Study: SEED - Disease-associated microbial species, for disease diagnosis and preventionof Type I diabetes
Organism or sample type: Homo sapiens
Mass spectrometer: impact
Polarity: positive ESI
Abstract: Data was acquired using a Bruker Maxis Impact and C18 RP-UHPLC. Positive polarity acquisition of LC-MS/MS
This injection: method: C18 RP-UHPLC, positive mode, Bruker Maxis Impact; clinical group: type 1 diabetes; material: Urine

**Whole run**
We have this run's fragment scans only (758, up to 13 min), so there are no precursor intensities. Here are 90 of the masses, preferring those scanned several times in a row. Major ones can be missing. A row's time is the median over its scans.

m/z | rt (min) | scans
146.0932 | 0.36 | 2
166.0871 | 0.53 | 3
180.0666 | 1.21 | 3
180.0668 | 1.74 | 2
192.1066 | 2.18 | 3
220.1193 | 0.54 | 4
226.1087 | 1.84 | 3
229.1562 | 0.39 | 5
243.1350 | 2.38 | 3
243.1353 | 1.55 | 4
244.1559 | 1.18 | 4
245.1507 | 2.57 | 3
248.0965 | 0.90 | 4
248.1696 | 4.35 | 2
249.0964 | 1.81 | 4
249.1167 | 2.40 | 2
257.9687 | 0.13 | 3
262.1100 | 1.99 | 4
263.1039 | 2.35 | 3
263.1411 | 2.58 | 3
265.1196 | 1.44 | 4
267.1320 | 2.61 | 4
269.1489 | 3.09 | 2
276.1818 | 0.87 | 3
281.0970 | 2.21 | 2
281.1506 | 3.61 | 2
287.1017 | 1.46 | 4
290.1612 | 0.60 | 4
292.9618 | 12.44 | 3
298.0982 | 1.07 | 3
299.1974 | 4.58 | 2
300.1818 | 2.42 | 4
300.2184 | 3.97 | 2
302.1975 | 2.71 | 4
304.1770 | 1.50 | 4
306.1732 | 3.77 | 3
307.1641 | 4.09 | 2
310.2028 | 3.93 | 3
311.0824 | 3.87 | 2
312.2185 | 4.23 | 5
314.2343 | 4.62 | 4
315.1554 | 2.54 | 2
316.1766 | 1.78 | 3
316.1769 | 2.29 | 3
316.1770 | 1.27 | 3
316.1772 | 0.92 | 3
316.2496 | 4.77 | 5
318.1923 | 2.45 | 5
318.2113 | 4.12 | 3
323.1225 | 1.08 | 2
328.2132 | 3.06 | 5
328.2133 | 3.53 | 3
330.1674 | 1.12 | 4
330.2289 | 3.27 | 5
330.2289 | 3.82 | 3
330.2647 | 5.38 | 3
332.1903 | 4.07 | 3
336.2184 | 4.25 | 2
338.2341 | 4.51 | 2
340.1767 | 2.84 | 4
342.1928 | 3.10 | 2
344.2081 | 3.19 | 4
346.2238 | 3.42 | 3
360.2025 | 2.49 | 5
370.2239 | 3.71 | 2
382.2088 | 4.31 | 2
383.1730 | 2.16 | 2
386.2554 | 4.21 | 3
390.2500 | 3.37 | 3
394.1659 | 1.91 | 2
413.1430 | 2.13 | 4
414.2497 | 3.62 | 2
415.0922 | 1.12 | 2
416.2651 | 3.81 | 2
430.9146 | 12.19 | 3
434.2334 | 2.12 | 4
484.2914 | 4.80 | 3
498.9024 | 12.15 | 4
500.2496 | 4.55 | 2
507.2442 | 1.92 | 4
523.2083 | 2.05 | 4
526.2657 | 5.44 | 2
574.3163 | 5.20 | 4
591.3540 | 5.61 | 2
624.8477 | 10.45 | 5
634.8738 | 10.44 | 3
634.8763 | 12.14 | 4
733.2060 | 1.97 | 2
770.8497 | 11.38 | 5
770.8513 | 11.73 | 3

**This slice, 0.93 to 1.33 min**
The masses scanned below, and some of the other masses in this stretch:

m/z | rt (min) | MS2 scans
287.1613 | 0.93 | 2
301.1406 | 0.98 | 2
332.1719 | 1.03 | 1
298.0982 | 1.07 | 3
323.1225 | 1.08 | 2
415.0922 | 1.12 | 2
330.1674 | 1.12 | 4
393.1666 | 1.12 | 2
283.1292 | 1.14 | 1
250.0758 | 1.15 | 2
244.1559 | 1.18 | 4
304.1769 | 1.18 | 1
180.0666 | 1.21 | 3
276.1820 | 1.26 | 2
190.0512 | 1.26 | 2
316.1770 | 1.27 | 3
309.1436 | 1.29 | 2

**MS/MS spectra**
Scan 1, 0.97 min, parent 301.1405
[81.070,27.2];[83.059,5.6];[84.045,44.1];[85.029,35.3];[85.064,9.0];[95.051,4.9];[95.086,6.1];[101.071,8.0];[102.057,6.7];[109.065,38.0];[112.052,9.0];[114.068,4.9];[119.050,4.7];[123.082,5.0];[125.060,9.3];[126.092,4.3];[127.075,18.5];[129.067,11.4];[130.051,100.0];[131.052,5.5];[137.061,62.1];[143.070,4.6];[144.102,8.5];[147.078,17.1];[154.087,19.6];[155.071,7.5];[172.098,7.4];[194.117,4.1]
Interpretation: Ion C13H21N2O6+, likely [M+H]+ of C13H20N2O6; structure open. Estimated probability 0.91. Likely class: Carboxylic acids and derivatives.
Annotated peaks:
  81.070 C6H9+
  84.045 C4H6NO+
  85.029 C4H5O2+
  85.064 C5H9O+
  95.086 C7H11+
  101.071 C4H9N2O+
  109.065 C7H9O+
  119.050 C8H7O+
  123.082 C8H11O+
  125.060 C7H9O2+
  126.092 C7H12NO+
  127.075 C7H11O2+
  129.067 C5H9N2O2+
  130.051 C5H8NO3+
  137.061 C8H9O2+
  144.102 C7H14NO2+
  147.078 C5H11N2O3+
  154.087 C8H12NO2+
  155.071 C8H11O3+
  172.098 C8H14NO3+

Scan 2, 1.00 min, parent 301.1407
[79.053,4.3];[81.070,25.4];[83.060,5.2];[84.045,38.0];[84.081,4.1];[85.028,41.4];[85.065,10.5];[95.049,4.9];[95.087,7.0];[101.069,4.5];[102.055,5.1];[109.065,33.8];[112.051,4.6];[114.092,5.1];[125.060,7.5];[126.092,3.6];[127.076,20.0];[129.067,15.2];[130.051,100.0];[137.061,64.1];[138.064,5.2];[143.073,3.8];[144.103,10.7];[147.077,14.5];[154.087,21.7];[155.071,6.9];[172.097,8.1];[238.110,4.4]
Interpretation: Ion C13H21N2O6+, likely [M+H]+ of C13H20N2O6; structure open. Estimated probability 0.92.
Annotated peaks:
  81.070 C6H9+
  83.060 C4H7N2+
  84.045 C4H6NO+
  84.081 C5H10N+
  85.028 C4H5O2+
  85.065 C5H9O+
  95.049 C6H7O+
  95.087 C7H11+
  102.055 C4H8NO2+
  109.065 C7H9O+
  114.092 C6H12NO+
  125.060 C7H9O2+
  127.076 C7H11O2+
  129.067 C5H9N2O2+
  130.051 C5H8NO3+
  137.061 C8H9O2+
  144.103 C7H14NO2+
  147.077 C5H11N2O3+
  154.087 C8H12NO2+
  155.071 C8H11O3+
  172.097 C8H14NO3+

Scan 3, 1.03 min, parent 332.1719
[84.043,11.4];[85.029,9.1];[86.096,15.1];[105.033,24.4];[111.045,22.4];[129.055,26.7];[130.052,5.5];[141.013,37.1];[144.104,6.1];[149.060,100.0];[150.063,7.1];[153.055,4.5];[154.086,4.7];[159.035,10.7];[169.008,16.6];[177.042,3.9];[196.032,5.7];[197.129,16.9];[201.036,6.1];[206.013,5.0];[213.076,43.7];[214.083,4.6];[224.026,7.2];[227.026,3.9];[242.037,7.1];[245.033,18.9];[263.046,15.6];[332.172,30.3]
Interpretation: Ion formula probably C15H26NO7+. This spectrum alone may not be enough to confirm it. Estimated probability 0.59.
Annotated peaks:
  85.029 C4H5O2+
  105.033 C7H5O+
  111.045 C6H7O2+
  129.055 C6H9O3+
  149.060 C9H9O2+
  153.055 C8H9O3+
  154.086 C8H12NO2+
  213.076 C10H13O5+
  332.172 C15H26NO7+ precursor

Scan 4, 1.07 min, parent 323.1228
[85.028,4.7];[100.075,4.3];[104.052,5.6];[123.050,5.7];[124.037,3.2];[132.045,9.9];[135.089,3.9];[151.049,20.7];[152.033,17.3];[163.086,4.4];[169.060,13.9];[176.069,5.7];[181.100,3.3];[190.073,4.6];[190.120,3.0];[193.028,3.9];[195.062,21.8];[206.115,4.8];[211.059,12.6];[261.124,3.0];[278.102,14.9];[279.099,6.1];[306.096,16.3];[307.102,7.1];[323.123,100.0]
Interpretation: Ion C13H20N2NaO6+, likely [M+Na]+ of C13H20N2O6; structure open. Estimated probability 0.93.
Annotated peaks:
  85.028 C4H5O2+
  124.037 C4H7NNaO2+
  132.045 C8H6NO+
  151.049 C5H8N2NaO2+
  152.033 C5H7NNaO3+
  163.086 C7H12N2NaO+
  169.060 C5H10N2NaO3+
  176.069 C8H11NNaO2+
  190.073 C7H12NO5+
  190.120 C10H17NNaO+
  195.062 C5H11N2O6+
  206.115 C10H17NNaO2+
  211.059 C8H12NaO5+
  278.102 C12H17NNaO5+ loss of CH3NO
  306.096 C13H17NNaO6+ loss of NH3
  323.123 C13H20N2NaO6+ precursor

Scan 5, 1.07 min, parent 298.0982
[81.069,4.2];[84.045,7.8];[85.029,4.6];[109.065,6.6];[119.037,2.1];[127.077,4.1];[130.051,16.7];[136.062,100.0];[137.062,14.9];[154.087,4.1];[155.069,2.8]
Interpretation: Tentatively 5'-methylthioadenosine, CSCC1OC(n2cnc3c(N)ncnc32)C(O)C1O or a related isomer (C11H15N5O3S, [M+H]+). Estimated probability 0.61.
Chance of each structure for C11H15N5O3S [M+H]+:
  5'-methylthioadenosine, CSCC1OC(n2cnc3c(N)ncnc32)C(O)C1O (22%)
  CCSC1OC(n2cnc3c(N)ncnc32)C(O)C1O (in silico) (3%)
  something else (75%)
Annotated peaks:
  81.069 C6H9+
  84.045 C4H6NO+
  85.029 C4H5O2+
  109.065 C7H9O+
  130.051 C5H8NO3+
  136.062 C5H6N5+
  154.087 C8H12NO2+

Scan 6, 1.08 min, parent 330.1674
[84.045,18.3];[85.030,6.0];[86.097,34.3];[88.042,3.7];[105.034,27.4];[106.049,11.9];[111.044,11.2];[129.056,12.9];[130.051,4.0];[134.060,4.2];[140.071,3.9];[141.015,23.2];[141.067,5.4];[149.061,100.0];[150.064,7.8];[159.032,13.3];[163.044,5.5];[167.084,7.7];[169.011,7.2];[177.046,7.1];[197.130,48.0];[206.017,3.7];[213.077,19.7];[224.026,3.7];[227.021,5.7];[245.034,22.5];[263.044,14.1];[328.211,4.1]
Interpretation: Candidate ion formulas, none certain: C14H24N3O6+ 0.27. Small ions: 106.049 C3H8NO3+, 86.097 C5H12N+, 84.045 C4H6NO+.

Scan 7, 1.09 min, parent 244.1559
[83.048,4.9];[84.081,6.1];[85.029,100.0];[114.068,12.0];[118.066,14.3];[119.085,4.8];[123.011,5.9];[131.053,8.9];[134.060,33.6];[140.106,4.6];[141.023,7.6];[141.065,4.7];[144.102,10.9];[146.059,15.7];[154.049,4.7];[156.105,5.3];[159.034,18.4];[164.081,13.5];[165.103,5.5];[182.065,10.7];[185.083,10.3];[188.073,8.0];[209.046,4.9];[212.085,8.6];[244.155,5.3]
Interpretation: The ion is C12H22NO4+. Estimated probability 0.98.
Annotated peaks:
  83.048 C5H7O+
  84.081 C5H10N+
  85.029 C4H5O2+
  118.066 C8H8N+
  119.085 C9H11+
  134.060 C8H8NO+
  144.102 C7H14NO2+
  244.155 C12H22NO4+ precursor

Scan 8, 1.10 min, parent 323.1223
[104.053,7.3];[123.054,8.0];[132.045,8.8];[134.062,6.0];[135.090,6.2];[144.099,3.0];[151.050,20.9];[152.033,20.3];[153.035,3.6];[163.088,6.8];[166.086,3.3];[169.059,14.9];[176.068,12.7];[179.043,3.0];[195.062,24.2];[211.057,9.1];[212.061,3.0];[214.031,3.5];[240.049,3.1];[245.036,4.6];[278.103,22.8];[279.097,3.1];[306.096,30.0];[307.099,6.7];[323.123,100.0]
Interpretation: Ion C13H20N2NaO6+, likely [M+Na]+ of C13H20N2O6; structure open. Estimated probability 0.93.
Annotated peaks:
  123.054 C4H8N2NaO+
  132.045 C8H6NO+
  135.090 C6H12N2Na+
  152.033 C5H7NNaO3+
  169.059 C5H10N2NaO3+
  176.068 C8H11NNaO2+
  179.043 C6H8N2NaO3+
  240.049 C8H11NNaO6+ loss of C5H9N
  279.097 C11H16N2NaO5+ loss of C2H4O
  306.096 C13H17NNaO6+ loss of NH3
  323.123 C13H20N2NaO6+ precursor

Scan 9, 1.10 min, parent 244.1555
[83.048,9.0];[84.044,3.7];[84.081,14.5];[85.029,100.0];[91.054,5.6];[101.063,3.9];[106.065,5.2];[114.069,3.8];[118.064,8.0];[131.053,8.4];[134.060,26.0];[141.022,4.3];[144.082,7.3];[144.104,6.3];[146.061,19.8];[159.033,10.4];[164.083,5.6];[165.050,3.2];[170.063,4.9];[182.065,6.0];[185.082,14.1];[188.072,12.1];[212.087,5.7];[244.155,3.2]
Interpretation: [M+H]+ of CAR 5:1, C12H21NO4 (rule-based lipid annotation). The chain is known only by its carbons and double bonds.
Annotated peaks:
  84.081 C5H10N+
  85.029 C4H5O2+
  91.054 C7H7+
  106.065 C7H8N+
  134.060 C8H8NO+
  144.082 C10H10N+
  146.061 C9H8NO+
  185.082 C9H13O4+ loss of C3H9N
  244.155 C12H22NO4+ precursor

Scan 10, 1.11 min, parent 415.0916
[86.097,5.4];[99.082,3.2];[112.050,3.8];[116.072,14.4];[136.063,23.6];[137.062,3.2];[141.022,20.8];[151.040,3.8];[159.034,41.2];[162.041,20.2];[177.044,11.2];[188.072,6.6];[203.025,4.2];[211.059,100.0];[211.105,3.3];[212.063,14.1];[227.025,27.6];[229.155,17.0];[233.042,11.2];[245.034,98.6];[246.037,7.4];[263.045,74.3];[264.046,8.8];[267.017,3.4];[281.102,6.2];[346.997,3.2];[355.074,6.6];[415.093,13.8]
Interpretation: Candidate ion formulas, none certain: C19H19N4O3S2+ 0.27. Small ions: 86.097 C5H12N+.

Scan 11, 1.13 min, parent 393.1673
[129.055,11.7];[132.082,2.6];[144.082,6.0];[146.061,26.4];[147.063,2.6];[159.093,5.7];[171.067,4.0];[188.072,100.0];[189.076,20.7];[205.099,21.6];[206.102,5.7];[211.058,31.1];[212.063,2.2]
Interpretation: Small ions: 159.093 C10H11N2+, 144.082 C10H10N+, 129.055 C6H9O3+.

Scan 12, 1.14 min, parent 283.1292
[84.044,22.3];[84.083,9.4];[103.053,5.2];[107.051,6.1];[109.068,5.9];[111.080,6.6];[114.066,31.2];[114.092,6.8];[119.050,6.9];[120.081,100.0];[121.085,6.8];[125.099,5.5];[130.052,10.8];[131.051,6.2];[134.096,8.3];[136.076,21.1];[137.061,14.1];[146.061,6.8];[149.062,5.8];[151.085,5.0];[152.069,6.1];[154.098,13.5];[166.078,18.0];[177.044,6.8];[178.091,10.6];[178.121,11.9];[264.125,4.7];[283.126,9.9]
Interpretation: Small ions: 154.098 C7H12N3O+, 137.061 C8H9O2+, 136.076 C8H10NO+, 134.096 C9H12N+, 120.081 C8H10N+, 114.092 C6H12NO+, 114.066 C4H8N3O+, 84.044 C4H6NO+.

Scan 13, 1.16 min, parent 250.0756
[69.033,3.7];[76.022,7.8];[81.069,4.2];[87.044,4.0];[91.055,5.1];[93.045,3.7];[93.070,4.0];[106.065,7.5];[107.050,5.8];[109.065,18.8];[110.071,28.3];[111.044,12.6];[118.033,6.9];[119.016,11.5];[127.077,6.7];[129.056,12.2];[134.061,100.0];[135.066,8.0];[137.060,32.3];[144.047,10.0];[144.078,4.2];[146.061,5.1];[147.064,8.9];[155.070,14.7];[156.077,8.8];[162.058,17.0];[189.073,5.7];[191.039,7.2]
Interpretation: Ion C9H16NO5S+, likely [M+H]+ of C9H15NO5S; structure open. This scan alone may not settle the call. Estimated probability 0.93.
Chance of each structure for C9H15NO5S [M+H]+:
  CC(=O)NC(CSCC(C)C(=O)O)C(=O)O (24%)
  2-(2-acetamido-2-carboxyethyl)sulfanylbutanoic acid, CCC(SCC(NC(C)=O)C(=O)O)C(=O)O (3%)
  something else (73%)
Annotated peaks:
  76.022 C2H6NS+
  91.055 C7H7+
  106.065 C7H8N+
  107.050 C7H7O+
  109.065 C7H9O+
  111.044 C6H7O2+
  118.033 C4H8NOS+
  119.016 C4H7O2S+
  129.056 C6H9O3+
  134.061 C8H8NO+
  137.060 C8H9O2+
  146.061 C9H8NO+
  155.070 C8H11O3+ loss of CH5NO2S
  191.039 C7H11O4S+ loss of C2H5NO

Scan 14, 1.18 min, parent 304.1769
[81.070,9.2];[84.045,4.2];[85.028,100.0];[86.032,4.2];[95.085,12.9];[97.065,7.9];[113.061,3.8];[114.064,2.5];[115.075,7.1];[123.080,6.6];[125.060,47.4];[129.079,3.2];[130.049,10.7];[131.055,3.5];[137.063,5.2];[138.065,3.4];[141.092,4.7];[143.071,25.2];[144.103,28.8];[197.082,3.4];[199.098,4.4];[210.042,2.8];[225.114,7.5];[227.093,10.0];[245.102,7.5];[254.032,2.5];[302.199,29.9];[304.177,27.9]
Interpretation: CAR 7:1;O2, C14H25NO6, [M+H]+; acylcarnitine by its class-specific fragments.
Annotated peaks:
  81.070 C6H9+
  84.045 C4H6NO+
  85.028 C4H5O2+
  95.085 C7H11+
  97.065 C6H9O+
  115.075 C6H11O2+
  123.080 C8H11O+
  125.060 C7H9O2+
  130.049 C5H8NO3+
  141.092 C8H13O2+
  143.071 C7H11O3+
  144.103 C7H14NO2+
  199.098 C10H15O4+
  225.114 C12H17O4+
  227.093 C11H15O5+
  245.102 C11H17O6+ loss of C3H9N
  304.177 C14H26NO6+ precursor

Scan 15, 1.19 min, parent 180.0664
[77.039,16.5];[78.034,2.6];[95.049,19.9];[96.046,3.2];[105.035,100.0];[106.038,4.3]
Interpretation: The ion is C9H10NO3+. Estimated probability 1.00. Likely class: Benzene and substituted derivatives.
Annotated peaks:
  77.039 C6H5+
  95.049 C6H7O+ loss of C3H3NO2
  105.035 C7H5O+ loss of C2H5NO2

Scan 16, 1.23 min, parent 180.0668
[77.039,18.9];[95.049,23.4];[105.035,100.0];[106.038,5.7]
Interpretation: The ion is C9H10NO3+. Some main peaks are unassigned, so the spectrum may be mixed.

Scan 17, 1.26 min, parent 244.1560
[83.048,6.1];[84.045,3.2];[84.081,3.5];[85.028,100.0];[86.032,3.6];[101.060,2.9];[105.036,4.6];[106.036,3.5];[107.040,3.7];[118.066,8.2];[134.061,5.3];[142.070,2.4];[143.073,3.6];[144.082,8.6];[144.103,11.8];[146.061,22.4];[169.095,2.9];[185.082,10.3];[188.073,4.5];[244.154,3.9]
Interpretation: CAR 5:1, C12H21NO4, [M+H]+; acylcarnitine by its class-specific fragments.
Annotated peaks:
  85.028 C4H5O2+
  118.066 C8H8N+
  134.061 C8H8NO+
  144.082 C10H10N+
  144.103 C7H14NO2+
  146.061 C9H8NO+
  185.082 C9H13O4+ loss of C3H9N
  244.154 C12H22NO4+ precursor

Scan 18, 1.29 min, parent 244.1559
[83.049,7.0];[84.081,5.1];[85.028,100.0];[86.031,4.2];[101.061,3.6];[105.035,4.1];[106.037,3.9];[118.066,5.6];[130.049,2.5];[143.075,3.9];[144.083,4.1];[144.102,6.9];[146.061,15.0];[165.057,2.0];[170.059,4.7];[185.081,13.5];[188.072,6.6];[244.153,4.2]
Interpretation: Level 3: CAR 5:1 | C12H21NO4 | [M+H]+. The chain is known only by its carbons and double bonds.
Annotated peaks:
  83.049 C5H7O+
  84.081 C5H10N+
  85.028 C4H5O2+
  118.066 C8H8N+
  144.102 C7H14NO2+
  146.061 C9H8NO+
  185.081 C9H13O4+ loss of C3H9N
  244.153 C12H22NO4+ precursor

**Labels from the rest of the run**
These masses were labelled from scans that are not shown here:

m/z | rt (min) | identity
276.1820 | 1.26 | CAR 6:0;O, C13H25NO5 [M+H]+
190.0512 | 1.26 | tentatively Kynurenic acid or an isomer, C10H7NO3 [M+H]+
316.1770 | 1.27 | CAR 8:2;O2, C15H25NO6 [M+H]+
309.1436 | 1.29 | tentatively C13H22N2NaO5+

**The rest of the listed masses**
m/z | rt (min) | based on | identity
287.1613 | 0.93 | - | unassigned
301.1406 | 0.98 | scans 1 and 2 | probably C13H20N2O6 [M+H]+
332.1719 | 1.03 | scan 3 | tentatively C15H26NO7+
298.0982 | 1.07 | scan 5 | tentatively 5'-methylthioadenosine or an isomer, C11H15N5O3S [M+H]+
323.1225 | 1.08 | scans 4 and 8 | probably C13H20N2O6 [M+Na]+
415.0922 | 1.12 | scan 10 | unassigned
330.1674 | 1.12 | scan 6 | unassigned
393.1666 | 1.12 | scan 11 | unassigned
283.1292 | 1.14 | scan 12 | unassigned
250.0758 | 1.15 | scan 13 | probably C9H15NO5S [M+H]+
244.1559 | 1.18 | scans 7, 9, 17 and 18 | CAR 5:1, C12H21NO4 [M+H]+
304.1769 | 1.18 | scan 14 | CAR 7:1;O2, C14H25NO6 [M+H]+
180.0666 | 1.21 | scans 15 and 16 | C9H10NO3+